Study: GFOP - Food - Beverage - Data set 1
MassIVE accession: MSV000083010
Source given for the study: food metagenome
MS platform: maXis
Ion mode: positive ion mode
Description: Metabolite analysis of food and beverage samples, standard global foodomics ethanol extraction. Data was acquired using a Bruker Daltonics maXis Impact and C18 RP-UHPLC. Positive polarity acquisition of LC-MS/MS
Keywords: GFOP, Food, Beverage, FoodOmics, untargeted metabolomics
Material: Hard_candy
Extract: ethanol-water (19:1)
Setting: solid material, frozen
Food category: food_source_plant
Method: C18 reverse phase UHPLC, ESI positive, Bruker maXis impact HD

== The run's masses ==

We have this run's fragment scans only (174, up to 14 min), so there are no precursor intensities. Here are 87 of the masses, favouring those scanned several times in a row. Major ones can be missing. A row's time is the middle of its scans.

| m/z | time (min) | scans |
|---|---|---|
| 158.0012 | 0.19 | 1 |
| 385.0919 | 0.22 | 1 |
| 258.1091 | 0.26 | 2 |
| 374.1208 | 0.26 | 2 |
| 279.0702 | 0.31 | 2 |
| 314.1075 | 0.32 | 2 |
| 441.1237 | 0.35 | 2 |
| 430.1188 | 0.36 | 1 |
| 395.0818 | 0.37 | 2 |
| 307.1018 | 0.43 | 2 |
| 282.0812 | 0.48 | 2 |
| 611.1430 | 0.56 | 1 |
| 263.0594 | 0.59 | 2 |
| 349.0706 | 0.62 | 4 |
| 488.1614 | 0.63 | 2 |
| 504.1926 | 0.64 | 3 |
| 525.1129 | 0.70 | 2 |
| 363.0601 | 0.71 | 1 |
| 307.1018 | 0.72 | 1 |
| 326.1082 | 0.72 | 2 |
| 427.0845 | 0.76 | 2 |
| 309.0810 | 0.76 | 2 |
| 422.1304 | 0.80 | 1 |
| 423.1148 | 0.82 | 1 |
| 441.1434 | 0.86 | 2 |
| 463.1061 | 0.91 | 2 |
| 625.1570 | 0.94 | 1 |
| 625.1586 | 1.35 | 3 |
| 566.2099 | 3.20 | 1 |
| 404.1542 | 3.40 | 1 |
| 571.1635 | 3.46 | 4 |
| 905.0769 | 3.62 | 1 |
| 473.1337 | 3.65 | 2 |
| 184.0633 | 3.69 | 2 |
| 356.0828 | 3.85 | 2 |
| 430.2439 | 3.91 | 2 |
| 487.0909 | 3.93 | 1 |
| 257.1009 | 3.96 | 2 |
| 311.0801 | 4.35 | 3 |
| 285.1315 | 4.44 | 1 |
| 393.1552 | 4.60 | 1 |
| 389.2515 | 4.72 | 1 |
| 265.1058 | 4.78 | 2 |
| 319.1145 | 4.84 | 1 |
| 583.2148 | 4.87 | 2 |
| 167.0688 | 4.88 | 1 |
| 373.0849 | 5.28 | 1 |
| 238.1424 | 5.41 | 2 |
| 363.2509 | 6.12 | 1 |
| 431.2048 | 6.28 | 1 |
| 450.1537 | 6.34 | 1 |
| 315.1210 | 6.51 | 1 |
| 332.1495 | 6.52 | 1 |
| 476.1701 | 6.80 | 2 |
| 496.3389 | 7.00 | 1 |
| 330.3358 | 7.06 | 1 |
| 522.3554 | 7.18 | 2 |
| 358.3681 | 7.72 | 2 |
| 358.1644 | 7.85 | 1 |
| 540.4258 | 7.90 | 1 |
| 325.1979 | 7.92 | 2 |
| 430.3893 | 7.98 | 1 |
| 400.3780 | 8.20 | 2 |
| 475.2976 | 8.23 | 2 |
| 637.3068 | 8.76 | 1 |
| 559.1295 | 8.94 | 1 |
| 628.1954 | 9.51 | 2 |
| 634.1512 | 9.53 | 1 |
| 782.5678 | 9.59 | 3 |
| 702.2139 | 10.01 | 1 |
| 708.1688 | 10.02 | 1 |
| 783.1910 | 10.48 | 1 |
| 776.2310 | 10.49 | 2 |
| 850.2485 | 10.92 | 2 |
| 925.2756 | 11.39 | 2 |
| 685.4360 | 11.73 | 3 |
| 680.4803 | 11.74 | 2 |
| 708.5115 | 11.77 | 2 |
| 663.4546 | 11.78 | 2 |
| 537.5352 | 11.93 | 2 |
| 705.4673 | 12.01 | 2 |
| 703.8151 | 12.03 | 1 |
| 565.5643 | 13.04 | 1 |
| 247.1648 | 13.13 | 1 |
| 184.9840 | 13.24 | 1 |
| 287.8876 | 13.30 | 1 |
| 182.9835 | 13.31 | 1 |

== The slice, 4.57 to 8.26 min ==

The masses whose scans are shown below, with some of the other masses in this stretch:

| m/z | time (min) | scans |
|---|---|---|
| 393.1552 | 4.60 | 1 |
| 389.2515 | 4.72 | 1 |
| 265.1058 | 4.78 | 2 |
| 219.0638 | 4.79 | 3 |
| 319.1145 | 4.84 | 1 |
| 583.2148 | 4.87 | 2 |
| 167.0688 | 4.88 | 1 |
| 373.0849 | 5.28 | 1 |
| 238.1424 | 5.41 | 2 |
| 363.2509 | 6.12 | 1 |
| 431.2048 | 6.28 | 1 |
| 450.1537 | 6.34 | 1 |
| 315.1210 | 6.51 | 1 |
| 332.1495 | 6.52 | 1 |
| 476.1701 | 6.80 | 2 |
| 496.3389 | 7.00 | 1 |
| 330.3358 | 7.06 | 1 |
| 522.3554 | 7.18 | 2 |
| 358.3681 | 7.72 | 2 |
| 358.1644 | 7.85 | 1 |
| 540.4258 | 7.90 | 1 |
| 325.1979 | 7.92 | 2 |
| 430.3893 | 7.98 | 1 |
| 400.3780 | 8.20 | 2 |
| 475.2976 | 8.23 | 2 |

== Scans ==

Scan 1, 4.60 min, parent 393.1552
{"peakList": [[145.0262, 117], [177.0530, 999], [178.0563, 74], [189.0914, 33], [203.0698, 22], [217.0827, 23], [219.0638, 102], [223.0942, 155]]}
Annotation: Tentative composition C20H25O8+. This scan alone may not settle the call.

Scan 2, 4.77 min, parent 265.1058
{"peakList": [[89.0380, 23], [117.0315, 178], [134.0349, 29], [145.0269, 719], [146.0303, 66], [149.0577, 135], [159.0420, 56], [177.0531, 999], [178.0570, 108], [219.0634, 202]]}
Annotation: Tentative composition C14H17O5+. This scan alone may not settle the call.

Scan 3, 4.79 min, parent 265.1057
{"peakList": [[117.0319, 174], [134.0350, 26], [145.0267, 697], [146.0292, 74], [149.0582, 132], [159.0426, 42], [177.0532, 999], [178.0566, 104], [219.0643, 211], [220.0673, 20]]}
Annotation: Tentative composition C14H17O5+. This scan alone may not settle the call.

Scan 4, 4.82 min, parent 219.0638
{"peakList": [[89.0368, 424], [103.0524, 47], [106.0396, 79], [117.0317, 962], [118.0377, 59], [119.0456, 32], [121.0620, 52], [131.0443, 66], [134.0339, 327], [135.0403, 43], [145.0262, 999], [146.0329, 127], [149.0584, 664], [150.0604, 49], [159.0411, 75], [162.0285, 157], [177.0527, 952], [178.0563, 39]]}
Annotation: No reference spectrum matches. Formula candidates: C8H7N6O2+, score 0.09. Losses from the precursor: C2H2O to 177.0527. By mass alone: 106.0396 C5H4N3+.

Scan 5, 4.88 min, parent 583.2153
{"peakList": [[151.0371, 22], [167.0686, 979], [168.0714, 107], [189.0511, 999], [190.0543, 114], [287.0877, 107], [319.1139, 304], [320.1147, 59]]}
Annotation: Tentative composition C29H36NaO11+. Another ion of the same compound would help confirm this. (p = 0.78).
Annotated peaks: 167.0686 C7H12NaO3+ | 189.0511 C9H10NaO3+ | 287.0877 C14H16NaO5+ | 319.1139 C15H20NaO6+

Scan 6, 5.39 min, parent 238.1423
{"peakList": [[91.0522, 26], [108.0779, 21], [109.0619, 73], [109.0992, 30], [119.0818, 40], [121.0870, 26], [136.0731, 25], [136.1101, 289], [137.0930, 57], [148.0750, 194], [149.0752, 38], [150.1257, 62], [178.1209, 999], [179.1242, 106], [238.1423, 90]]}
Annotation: Tentative composition C13H20NO3+. This scan alone may not settle the call.

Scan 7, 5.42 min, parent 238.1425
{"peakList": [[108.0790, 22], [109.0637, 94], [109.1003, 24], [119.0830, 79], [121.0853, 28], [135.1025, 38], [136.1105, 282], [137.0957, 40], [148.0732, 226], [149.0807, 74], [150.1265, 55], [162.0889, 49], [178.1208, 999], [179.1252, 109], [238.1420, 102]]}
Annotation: Composition C13H20NO3+; not identified further. This scan alone may not settle the call. Much of the strong signal is not assigned to this ion.

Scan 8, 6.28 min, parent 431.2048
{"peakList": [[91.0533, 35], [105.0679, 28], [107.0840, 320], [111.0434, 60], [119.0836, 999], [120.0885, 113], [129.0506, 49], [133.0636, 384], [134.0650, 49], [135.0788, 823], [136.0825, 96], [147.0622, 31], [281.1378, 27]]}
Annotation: Tentative composition C24H31O7+. This scan alone may not settle the call. Much of the strong signal is not assigned to this ion.

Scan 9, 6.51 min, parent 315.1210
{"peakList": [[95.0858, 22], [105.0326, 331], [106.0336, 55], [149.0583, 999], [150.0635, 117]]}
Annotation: Tentative composition C18H19O5+. This scan alone may not settle the call.

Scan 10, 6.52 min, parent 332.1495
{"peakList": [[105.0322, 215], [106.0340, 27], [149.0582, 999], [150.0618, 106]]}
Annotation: Tentative composition C18H22NO5+. Another ion of the same compound would help confirm this.

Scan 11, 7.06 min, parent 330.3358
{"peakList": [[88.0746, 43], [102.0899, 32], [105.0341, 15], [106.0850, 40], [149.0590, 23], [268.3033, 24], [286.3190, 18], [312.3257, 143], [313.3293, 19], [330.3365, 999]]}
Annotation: Tentative composition C20H44NO2+. This scan alone may not settle the call.

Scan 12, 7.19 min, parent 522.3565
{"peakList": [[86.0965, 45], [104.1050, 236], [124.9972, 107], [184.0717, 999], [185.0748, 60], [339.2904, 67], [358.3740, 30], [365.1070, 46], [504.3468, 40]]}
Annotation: Composition C26H53NO7P+; not identified further. This scan alone may not settle the call.

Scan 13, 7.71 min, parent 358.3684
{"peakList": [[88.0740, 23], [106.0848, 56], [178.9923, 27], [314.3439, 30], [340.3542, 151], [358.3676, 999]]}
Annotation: Tentative composition C22H48NO2+. This scan alone may not settle the call.

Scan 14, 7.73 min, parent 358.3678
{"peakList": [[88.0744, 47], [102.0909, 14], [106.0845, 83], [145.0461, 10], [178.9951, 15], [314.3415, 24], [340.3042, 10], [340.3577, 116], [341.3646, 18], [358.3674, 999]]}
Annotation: Tentative composition C22H48NO2+. This scan alone may not settle the call. (p = 0.89).
Annotated peaks: 102.0909 C5H12NO+ | 314.3415 C20H44NO+ (loss of C2H4O) | 340.3577 C22H46NO+ (loss of H2O) | 358.3674 C22H48NO2+ (precursor)
Ranked candidates: behenic-acid, CCCCCCCCCCCCCCCCCCCCCC(=O)O as [M+NH4]+, p=0.26 | 2-[ethyl(octadecyl)amino]ethane-1,1-diol, CCCCCCCCCCCCCCCCCCN(CC)CC(O)O as [M+H]+, p=0.03 | not listed, p=0.71

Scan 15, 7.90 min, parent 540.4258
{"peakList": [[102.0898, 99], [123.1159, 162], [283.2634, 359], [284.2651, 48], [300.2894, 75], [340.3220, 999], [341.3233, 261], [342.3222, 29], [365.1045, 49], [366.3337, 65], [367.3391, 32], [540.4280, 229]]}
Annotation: Likely formula C31H57NO6 ([M+H]+, ion C31H58NO6+). (p = 0.81).
Annotated peaks: 123.1159 C9H15+ | 283.2634 C18H35O2+ | 300.2894 C18H38NO2+ | 340.3220 C21H42NO2+ | 540.4280 C31H58NO6+ (precursor)
Ranked candidates for C31H57NO6 [M+H]+: CCCCCCCCCCCCCCCC(=O)OCCN1C(C)(C)CC(OC(=O)CCC(=O)O)CC1(C)C (in silico), p=0.23 | not listed, p=0.77

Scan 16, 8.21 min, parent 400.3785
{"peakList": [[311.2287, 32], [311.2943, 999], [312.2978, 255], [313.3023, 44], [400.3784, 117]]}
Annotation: [M]+ of C24H50NO3; a weak lead is 2-hydroxyethyl-dimethyl-(2-octadecanoyloxyethyl)azanium, CCCCCCCCCCCCCCCCCC(=O)OCC[N+](C)(C)CCO or something close to it. (p = 0.59).
Annotated peaks: 311.2943 C20H39O2+ (loss of C4H11NO) | 400.3784 C24H50NO3+ (precursor)

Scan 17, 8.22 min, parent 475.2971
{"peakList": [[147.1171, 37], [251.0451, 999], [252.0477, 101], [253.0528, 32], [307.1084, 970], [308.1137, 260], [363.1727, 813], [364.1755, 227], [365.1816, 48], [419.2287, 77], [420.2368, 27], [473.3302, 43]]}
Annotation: Likely formula C28H43O4P ([M+H]+, ion C28H44O4P+). This scan alone may not settle the call. (p = 0.82).
Annotated peaks: 307.1084 C16H20O4P+ | 363.1727 C20H28O4P+
Ranked candidates for C28H43O4P [M+H]+: bis(2,4-ditert-butylphenyl) hydrogen phosphate, CC(C)(C)c1ccc(OP(=O)(O)Oc2ccc(C(C)(C)C)cc2C(C)(C)C)c(C(C)(C)C)c1, p=0.36 | bis(2,6-ditert-butylphenyl) hydrogen phosphate, CC(C)(C)c1cccc(C(C)(C)C)c1OP(=O)(O)Oc1c(C(C)(C)C)cccc1C(C)(C)C, p=0.05 | bis(4-tert-butylphenyl) 2-ethylhexyl phosphate, CCCCC(CC)COP(=O)(Oc1ccc(C(C)(C)C)cc1)Oc1ccc(C(C)(C)C)cc1, p=0.03 | CC(C)(C)CC(C)(C)c1ccc(OP(=O)(O)Oc2ccc(C(C)(C)CC(C)(C)C)cc2)cc1, p=0.03 | not listed, p=0.53

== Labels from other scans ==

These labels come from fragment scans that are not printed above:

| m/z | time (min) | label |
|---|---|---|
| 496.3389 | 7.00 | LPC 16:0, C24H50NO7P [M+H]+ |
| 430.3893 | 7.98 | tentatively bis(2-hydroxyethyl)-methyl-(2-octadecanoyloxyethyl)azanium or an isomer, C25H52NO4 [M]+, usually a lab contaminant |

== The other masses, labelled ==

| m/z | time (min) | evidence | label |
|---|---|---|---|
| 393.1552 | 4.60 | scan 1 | tentatively C20H25O8+ |
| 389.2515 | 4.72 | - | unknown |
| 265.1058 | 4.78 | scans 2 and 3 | tentatively C14H17O5+ |
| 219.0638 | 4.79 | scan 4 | unknown |
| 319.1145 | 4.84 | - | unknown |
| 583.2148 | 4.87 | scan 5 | tentatively C29H36NaO11+ |
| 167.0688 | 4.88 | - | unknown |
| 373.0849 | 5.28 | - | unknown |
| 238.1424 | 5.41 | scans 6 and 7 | tentatively C13H20NO3+ |
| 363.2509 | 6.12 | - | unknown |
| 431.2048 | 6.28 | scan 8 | tentatively C24H31O7+ (the spectrum may be mixed) |
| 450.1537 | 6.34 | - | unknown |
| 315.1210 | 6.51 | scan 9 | tentatively C18H19O5+ |
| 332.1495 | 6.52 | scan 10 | tentatively C18H22NO5+ |
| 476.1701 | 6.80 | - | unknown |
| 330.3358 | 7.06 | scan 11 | tentatively C20H44NO2+ |
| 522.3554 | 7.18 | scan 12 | probably C26H53NO7P+ |
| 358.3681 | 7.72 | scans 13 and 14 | tentatively C22H48NO2+ |
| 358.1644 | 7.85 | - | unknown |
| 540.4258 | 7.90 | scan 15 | probably C31H57NO6 [M+H]+ |
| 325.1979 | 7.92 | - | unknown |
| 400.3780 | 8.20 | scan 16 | tentatively 2-hydroxyethyl-dimethyl-(2-octadecanoyloxyethyl)azanium or an isomer, C24H50NO3 [M]+, usually a lab contaminant |
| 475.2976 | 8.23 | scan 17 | probably C28H43O4P [M+H]+ |